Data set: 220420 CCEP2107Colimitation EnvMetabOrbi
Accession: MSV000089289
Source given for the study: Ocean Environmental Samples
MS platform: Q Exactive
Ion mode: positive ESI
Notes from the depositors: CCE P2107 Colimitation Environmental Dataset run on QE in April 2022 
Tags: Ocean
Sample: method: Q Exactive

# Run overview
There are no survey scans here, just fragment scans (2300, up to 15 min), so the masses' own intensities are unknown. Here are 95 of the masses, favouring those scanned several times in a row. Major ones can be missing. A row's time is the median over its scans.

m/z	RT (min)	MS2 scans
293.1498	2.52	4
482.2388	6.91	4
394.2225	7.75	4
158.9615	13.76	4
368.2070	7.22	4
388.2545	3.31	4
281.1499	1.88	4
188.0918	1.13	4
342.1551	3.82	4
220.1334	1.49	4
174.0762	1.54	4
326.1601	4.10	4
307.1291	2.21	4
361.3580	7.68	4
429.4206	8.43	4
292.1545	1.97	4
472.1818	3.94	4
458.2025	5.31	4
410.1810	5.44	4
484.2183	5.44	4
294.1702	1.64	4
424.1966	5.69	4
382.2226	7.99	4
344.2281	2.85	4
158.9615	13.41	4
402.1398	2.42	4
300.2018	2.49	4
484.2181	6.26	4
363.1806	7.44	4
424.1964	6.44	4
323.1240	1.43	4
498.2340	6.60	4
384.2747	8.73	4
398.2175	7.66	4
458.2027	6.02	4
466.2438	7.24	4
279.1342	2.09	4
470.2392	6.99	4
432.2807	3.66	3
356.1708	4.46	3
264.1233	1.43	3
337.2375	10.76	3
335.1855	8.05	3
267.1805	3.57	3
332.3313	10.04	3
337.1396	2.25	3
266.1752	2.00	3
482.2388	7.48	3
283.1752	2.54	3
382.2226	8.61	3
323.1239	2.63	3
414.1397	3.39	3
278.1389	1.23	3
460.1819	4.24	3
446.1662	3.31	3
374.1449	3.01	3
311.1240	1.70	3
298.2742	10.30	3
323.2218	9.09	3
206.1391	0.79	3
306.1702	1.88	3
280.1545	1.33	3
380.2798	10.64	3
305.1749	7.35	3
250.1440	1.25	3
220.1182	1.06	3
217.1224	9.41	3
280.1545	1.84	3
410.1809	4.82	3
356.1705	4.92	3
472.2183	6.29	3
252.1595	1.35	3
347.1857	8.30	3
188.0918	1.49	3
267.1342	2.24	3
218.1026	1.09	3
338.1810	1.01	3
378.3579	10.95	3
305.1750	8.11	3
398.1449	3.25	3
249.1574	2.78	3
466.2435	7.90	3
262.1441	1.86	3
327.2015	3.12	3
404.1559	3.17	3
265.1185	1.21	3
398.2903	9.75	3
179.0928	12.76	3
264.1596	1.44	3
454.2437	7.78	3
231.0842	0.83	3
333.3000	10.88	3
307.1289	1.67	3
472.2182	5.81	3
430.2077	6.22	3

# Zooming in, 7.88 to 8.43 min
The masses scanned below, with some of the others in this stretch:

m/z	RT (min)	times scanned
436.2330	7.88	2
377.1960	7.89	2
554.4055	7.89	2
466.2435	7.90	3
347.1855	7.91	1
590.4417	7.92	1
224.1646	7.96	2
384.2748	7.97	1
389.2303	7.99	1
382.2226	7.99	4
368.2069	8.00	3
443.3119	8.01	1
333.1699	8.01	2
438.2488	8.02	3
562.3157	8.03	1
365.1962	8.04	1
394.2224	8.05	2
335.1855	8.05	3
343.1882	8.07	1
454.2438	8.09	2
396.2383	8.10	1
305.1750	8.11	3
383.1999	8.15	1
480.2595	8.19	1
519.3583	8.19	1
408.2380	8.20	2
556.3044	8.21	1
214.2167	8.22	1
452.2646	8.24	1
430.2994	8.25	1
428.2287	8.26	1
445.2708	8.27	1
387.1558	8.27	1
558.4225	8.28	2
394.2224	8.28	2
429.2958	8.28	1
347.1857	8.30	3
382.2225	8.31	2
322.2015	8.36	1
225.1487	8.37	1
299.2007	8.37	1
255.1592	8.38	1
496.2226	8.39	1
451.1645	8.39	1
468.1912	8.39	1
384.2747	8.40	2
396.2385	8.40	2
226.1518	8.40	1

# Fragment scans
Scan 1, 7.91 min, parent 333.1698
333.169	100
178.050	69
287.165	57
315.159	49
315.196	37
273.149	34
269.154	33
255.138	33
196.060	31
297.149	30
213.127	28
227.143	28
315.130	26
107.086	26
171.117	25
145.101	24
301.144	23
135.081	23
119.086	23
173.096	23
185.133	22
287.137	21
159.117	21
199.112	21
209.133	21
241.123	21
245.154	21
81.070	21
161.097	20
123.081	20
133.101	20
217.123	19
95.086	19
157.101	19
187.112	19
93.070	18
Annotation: The ion is C19H25O5+. Confidence 1.00.
Peak assignments:
- 81.070 C6H9+
- 93.070 C7H9+
- 95.086 C7H11+
- 107.086 C8H11+
- 119.086 C9H11+
- 123.081 C8H11O+
- 133.101 C10H13+
- 135.081 C9H11O+
- 145.101 C11H13+
- 157.101 C12H13+
- 159.117 C12H15+
- 161.097 C11H13O+
- 171.117 C13H15+
- 173.096 C12H13O+
- 185.133 C14H17+
- 187.112 C13H15O+
- 199.112 C14H15O+
- 209.133 C16H17+
- 213.127 C15H17O+
- 217.123 C14H17O2+
- 227.143 C16H19O+
- 241.123 C16H17O2+
- 245.154 C16H21O2+
- 255.138 C17H19O2+
- 269.154 C18H21O2+
- 273.149 C17H21O3+
- 287.165 C18H23O3+
- 297.149 C19H21O3+
- 301.144 C18H21O4+
- 315.159 C19H23O4+
- 333.169 C19H25O5+ (precursor)

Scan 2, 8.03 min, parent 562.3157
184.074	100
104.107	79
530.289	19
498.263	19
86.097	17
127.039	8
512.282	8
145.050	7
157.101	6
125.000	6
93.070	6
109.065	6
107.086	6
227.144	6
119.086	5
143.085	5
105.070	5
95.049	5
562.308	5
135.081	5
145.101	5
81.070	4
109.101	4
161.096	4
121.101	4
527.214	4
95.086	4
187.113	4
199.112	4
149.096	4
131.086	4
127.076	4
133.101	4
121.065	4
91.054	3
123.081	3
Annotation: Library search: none. Tentative formulas, best first: C34H44NO6+, score 0.16; C27H49NO9P+, score 0.11. Neutral losses: CH4O to 530.289. By mass alone: 157.101 C12H13+, 145.050 C6H9O4+, 143.085 C11H11+, 135.081 C9H11O+, 127.039 C6H7O3+, 119.086 C9H11+, 109.065 C7H9O+, 107.086 C8H11+, 105.070 C8H9+, 104.107 C5H14NO+, 95.049 C6H7O+, 93.070 C7H9+, 86.097 C5H12N+.

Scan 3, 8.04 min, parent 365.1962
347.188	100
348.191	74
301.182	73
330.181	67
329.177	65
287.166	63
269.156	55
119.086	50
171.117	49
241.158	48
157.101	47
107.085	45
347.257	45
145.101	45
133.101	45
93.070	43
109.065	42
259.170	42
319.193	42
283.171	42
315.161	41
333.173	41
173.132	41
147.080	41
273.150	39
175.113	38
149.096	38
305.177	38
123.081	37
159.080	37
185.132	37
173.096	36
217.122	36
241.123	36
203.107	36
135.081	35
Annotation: Likely formula C20H28O6 ([M+H]+, ion C20H29O6+). Confidence 0.93.
Peak assignments:
- 93.070 C7H9+
- 107.085 C8H11+
- 109.065 C7H9O+
- 119.086 C9H11+
- 123.081 C8H11O+
- 133.101 C10H13+
- 135.081 C9H11O+
- 145.101 C11H13+
- 147.080 C10H11O+
- 149.096 C10H13O+
- 157.101 C12H13+
- 159.080 C11H11O+
- 171.117 C13H15+
- 173.096 C12H13O+
- 173.132 C13H17+
- 175.113 C12H15O+
- 185.132 C14H17+
- 203.107 C13H15O2+
- 217.122 C14H17O2+
- 241.158 C17H21O+
- 259.170 C17H23O2+

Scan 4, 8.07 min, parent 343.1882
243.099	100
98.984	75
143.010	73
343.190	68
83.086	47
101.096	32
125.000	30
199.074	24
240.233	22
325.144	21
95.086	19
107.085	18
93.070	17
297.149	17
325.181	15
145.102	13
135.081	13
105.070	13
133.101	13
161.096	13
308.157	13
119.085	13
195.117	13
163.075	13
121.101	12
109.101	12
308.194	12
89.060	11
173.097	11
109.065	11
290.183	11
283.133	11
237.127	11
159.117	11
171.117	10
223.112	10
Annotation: [M+H]+ of C14H31O7P; a weak lead is bis(2-butoxyethyl) 2-hydroxyethyl phosphate, CCCCOCCOP(=O)(OCCO)OCCOCCCC or something close to it. Confidence 0.51.
Ranked candidates for C14H31O7P [M+H]+:
- bis(2-butoxyethyl) 2-hydroxyethyl phosphate, CCCCOCCOP(=O)(OCCO)OCCOCCCC (23%)
- none of these (77%)
Peak assignments:
- 83.086 C6H11+
- 89.060 C4H9O2+
- 93.070 C7H9+
- 95.086 C7H11+
- 98.984 H4O4P+
- 101.096 C6H13O+
- 105.070 C8H9+
- 107.085 C8H11+
- 109.065 C7H9O+
- 109.101 C8H13+
- 119.085 C9H11+
- 121.101 C9H13+
- 125.000 C2H6O4P+
- 133.101 C10H13+
- 135.081 C9H11O+
- 143.010 C2H8O5P+
- 145.102 C11H13+
- 159.117 C12H15+
- 161.096 C11H13O+
- 163.075 C10H11O2+
- 171.117 C13H15+
- 173.097 C12H13O+
- 199.074 C6H16O5P+
- 243.099 C8H20O6P+
- 343.190 C14H32O7P+ (precursor)

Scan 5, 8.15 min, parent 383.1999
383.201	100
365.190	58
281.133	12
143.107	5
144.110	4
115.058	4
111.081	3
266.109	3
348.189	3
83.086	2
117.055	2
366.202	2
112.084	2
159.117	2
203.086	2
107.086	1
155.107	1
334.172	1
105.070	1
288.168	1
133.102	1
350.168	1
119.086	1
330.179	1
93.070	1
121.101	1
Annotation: Ion formula probably C27H27O2+. Confidence 0.59.
Peak assignments:
- 83.086 C6H11+
- 111.081 C7H11O+
- 143.107 C8H15O2+
- 281.133 C22H17+
- 365.190 C27H25O+
- 383.201 C27H27O2+ (precursor)

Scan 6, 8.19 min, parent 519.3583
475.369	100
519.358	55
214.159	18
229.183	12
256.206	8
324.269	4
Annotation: Likely formula C33H46N2O3 ([M+H]+, ion C33H47N2O3+). Confidence 0.73.
Peak assignments:
- 214.159 C15H20N+
- 229.183 C16H23N+•
- 256.206 C18H26N+
- 324.269 C23H34N+
- 475.369 C32H47N2O+
- 519.358 C33H47N2O3+ (precursor)

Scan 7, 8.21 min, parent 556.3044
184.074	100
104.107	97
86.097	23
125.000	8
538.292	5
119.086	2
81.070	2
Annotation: Likely formula C28H46NO8P ([M+H]+, ion C28H47NO8P+). Confidence 0.73.
Peak assignments:
- 86.097 C5H12N+
- 104.107 C5H14NO+
- 125.000 C2H6O4P+
- 184.074 C5H15NO4P+
- 538.292 C28H45NO7P+

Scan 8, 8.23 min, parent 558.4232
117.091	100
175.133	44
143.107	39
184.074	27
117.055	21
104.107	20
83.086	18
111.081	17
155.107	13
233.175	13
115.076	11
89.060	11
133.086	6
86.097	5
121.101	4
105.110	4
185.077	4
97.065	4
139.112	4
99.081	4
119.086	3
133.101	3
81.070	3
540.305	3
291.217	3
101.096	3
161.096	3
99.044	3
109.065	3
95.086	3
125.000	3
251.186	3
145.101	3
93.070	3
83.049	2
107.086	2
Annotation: [M+NH4]+ of C27H56O10; probably PPG (9), CC(O)COC(C)COC(C)COC(C)COC(C)COC(C)COC(C)COC(C)COC(C)CO or a near isomer. Confidence 0.82.
Ranked candidates for C27H56O10 [M+NH4]+:
- PPG (9), CC(O)COC(C)COC(C)COC(C)COC(C)COC(C)COC(C)COC(C)COC(C)CO (35%)
- none of these (65%)
Peak assignments:
- 83.086 C6H11+
- 89.060 C4H9O2+
- 111.081 C7H11O+
- 115.076 C6H11O2+
- 117.055 C5H9O3+
- 117.091 C6H13O2+
- 121.101 C9H13+
- 133.086 C6H13O3+
- 143.107 C8H15O2+
- 155.107 C9H15O2+
- 175.133 C9H19O3+
- 233.175 C12H25O4+

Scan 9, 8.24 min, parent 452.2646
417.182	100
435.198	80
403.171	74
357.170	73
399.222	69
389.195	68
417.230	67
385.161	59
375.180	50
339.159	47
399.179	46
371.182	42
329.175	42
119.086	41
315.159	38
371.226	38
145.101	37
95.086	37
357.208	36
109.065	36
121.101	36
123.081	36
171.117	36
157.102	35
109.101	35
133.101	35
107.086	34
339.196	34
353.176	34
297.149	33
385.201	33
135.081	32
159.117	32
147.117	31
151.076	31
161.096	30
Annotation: Likely formula C24H34O7 ([M+NH4]+, ion C24H38NO7+). Confidence 0.95.
Peak assignments:
- 95.086 C7H11+
- 107.086 C8H11+
- 109.065 C7H9O+
- 109.101 C8H13+
- 119.086 C9H11+
- 121.101 C9H13+
- 123.081 C8H11O+
- 133.101 C10H13+
- 135.081 C9H11O+
- 145.101 C11H13+
- 147.117 C11H15+
- 151.076 C9H11O2+
- 157.102 C12H13+
- 159.117 C12H15+
- 161.096 C11H13O+
- 171.117 C13H15+
- 339.159 C21H23O4+
- 339.196 C22H27O3+
- 353.176 C22H25O4+
- 357.170 C21H25O5+
- 375.180 C21H27O6+
- 385.201 C23H29O5+

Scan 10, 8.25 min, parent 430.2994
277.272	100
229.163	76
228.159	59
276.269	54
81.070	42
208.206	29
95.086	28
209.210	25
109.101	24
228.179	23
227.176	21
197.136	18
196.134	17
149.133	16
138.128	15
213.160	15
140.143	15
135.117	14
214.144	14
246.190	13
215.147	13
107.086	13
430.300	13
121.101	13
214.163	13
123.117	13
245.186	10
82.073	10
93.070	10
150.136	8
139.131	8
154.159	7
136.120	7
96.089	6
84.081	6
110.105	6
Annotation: Likely formula C22H40N2O6 ([M+H]+, ion C22H41N2O6+). What was isolated is the M+1 isotope of that ion. Confidence 0.82.

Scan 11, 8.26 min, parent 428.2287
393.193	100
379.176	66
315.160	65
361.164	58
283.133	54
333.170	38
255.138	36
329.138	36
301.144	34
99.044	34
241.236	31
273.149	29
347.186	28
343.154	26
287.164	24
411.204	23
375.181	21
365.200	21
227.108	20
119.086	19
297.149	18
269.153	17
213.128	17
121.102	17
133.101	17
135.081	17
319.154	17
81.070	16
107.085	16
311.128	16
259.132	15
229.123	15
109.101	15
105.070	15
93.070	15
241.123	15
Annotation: Likely formula C21H30O8 ([M+NH4]+, ion C21H34NO8+). Confidence 0.97.
Peak assignments:
- 81.070 C6H9+
- 93.070 C7H9+
- 99.044 C5H7O2+
- 105.070 C8H9+
- 107.085 C8H11+
- 109.101 C8H13+
- 119.086 C9H11+
- 121.102 C9H13+
- 133.101 C10H13+
- 135.081 C9H11O+
- 213.128 C15H17O+
- 229.123 C15H17O2+
- 269.153 C18H21O2+
- 283.133 C18H19O3+
- 287.164 C18H23O3+
- 297.149 C19H21O3+
- 301.144 C18H21O4+
- 311.128 C19H19O4+
- 315.160 C19H23O4+
- 319.154 C18H23O5+
- 329.138 C19H21O5+
- 333.170 C19H25O5+
- 343.154 C20H23O5+
- 347.186 C20H27O5+
- 361.164 C20H25O6+
- 375.181 C21H27O6+
- 379.176 C20H27O7+

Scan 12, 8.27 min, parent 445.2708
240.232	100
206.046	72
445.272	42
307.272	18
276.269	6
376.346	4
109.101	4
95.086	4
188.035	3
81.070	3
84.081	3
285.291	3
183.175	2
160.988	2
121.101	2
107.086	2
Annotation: [M+Na]+ of C20H42N2O5S; a weak lead is CCCCCCCCCCCC(=O)NCCC[N+](C)(C)CC(O)CS(=O)(=O)[O-] or something close to it. Confidence 0.51.
Ranked candidates for C20H42N2O5S [M+Na]+:
- CCCCCCCCCCCC(=O)NCCC[N+](C)(C)CC(O)CS(=O)(=O)[O-] (41%)
- none of these (59%)
Peak assignments:
- 240.232 C15H30NO+
- 276.269 C19H34N+
- 307.272 C17H36N2NaO+
- 445.272 C20H42N2NaO5S+ (precursor)

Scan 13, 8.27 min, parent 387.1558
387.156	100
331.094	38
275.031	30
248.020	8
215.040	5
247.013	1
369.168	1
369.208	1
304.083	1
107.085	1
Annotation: Ion formula probably C21H27N2OS2+. Confidence 0.54.
Peak assignments:
- 215.040 C12H9NOS+•
- 248.020 C12H10NOS2+
- 275.031 C13H11N2OS2+
- 331.094 C17H19N2OS2+
- 387.156 C21H27N2OS2+ (precursor)

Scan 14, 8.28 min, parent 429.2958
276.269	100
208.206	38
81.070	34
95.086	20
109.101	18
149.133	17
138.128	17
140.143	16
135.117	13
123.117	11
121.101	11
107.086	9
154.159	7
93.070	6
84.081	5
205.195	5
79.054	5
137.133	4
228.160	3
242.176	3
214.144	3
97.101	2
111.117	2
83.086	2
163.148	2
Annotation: Ion formula probably C22H41N2O6+. Confidence 0.72.
Peak assignments:
- 79.054 C6H7+
- 81.070 C6H9+
- 84.081 C5H10N+
- 93.070 C7H9+
- 95.086 C7H11+
- 107.086 C8H11+
- 109.101 C8H13+
- 121.101 C9H13+
- 123.117 C9H15+
- 135.117 C10H15+
- 138.128 C9H16N+
- 140.143 C9H18N+
- 149.133 C11H17+
- 154.159 C10H20N+
- 205.195 C15H25+
- 208.206 C14H26N+
- 276.269 C19H34N+

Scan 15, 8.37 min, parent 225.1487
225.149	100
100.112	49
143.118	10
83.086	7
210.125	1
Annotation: The ion is C13H21O3+. This scan alone may not settle the call.

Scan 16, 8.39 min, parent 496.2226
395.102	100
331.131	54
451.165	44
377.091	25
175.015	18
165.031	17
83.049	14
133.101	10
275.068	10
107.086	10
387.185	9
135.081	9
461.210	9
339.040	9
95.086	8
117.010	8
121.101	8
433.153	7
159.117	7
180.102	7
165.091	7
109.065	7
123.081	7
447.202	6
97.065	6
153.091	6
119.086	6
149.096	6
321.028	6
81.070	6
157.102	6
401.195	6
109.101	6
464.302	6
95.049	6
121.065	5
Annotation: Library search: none. Tentative formulas, best first: C21H40NO8P2+, score 0.27. Neutral losses: C2H7N to 451.165. By mass alone: 165.091 C10H13O2+, 159.117 C12H15+, 157.102 C12H13+, 149.096 C10H13O+, 135.081 C9H11O+, 133.101 C10H13+, 123.081 C8H11O+, 121.101 C9H13+, 121.065 C8H9O+, 119.086 C9H11+, 109.101 C8H13+, 109.065 C7H9O+, 107.086 C8H11+, 97.065 C6H9O+, 95.086 C7H11+, 95.049 C6H7O+, 83.049 C5H7O+, 81.070 C6H9+.

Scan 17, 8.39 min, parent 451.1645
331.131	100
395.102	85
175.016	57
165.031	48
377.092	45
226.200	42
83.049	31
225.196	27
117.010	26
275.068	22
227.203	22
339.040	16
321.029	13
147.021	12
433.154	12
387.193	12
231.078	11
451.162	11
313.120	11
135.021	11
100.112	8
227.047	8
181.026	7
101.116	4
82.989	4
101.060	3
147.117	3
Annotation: Ion formula probably C19H33O8P2+. Confidence 0.61.
Peak assignments:
- 83.049 C5H7O+
- 135.021 C4H8O3P+
- 147.021 C5H8O3P+
- 165.031 C5H10O4P+
- 175.016 C6H8O4P+
- 181.026 C5H10O5P+
- 227.047 C10H12O4P+
- 231.078 C10H16O4P+
- 313.120 C15H22O5P+
- 321.029 C11H15O7P2+
- 339.040 C11H17O8P2+
- 377.092 C15H23O7P2+
- 395.102 C15H25O8P2+
- 433.154 C19H31O7P2+
- 451.162 C19H33O8P2+ (precursor)

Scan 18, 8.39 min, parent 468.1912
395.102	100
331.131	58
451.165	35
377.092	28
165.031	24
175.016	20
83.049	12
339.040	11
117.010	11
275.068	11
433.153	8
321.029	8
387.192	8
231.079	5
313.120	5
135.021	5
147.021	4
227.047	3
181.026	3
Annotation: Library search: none. No confident formula. Neutral losses: NH3 to 451.165. By mass alone: 83.049 C5H7O+.

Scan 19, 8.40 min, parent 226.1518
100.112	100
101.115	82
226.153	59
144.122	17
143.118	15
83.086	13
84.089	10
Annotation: The ion is C13H21O3+. What was isolated is the M+1 isotope of that ion.

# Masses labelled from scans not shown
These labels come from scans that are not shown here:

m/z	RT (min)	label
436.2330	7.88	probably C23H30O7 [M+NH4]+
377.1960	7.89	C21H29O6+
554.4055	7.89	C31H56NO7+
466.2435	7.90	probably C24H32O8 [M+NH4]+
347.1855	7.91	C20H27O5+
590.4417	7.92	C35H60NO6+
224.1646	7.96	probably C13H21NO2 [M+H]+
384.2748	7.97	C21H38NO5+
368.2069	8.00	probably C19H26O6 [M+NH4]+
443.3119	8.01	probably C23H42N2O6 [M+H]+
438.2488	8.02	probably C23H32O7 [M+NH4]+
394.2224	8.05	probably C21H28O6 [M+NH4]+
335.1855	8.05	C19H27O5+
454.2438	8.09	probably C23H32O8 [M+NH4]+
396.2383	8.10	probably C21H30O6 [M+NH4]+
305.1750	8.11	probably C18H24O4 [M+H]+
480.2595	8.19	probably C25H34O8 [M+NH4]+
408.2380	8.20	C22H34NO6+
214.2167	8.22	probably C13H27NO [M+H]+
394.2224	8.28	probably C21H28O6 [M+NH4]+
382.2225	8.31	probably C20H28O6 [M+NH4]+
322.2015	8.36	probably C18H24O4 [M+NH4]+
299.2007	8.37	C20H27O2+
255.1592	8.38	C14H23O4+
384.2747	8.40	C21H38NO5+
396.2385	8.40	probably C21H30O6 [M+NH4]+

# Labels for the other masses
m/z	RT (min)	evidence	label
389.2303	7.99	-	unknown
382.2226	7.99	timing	probably [M+NH4]+ of the molecule that gives 365.1962 (C20H28O6)
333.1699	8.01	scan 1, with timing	probably [M+H-H2O]+ of the molecule that gives 368.2069 (C19H26O6)
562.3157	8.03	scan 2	unknown
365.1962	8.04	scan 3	probably C20H28O6 [M+H]+
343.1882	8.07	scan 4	tentatively bis(2-butoxyethyl) 2-hydroxyethyl phosphate or an isomer, C14H31O7P [M+H]+, usually a lab contaminant
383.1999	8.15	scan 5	tentatively C27H27O2+
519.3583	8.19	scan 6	probably C33H46N2O3 [M+H]+
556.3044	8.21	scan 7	probably C28H46NO8P [M+H]+
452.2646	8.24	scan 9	probably C24H34O7 [M+NH4]+
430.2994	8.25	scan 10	perhaps an isotope peak of C22H41N2O6+
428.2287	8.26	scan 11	probably C21H30O8 [M+NH4]+
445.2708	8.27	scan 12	tentatively CCCCCCCCCCCC(=O)NCCC[N+](C)(C)CC(O)CS(=O)(=O)[O-] or an isomer, C20H42N2O5S [M+Na]+, usually a lab contaminant
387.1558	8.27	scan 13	tentatively C21H27N2OS2+
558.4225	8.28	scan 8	likely PPG (9) or an isomer, C27H56O10 [M+NH4]+, usually a lab contaminant
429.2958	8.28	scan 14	tentatively C22H41N2O6+
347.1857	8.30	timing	probably [M+H-H2O]+ of the molecule that gives 382.2225 (C20H28O6)
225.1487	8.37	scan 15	probably C13H21O3+
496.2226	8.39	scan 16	unknown
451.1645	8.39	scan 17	tentatively C19H33O8P2+
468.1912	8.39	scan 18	unknown
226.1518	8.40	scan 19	perhaps an isotope peak of C13H21O3+

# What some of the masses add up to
- At 8.00 min, 2 masses probably come from one molecule, C19H26O6: 368.2069 [M+NH4]+ and 333.1699 [M+H-H2O]+.
- At 8.04 min, 2 masses probably come from one molecule, C20H28O6: 365.1962 [M+H]+ and 382.2226 [M+NH4]+.
- At 8.31 min, 2 masses probably come from one molecule, C20H28O6: 382.2225 [M+NH4]+ and 347.1857 [M+H-H2O]+.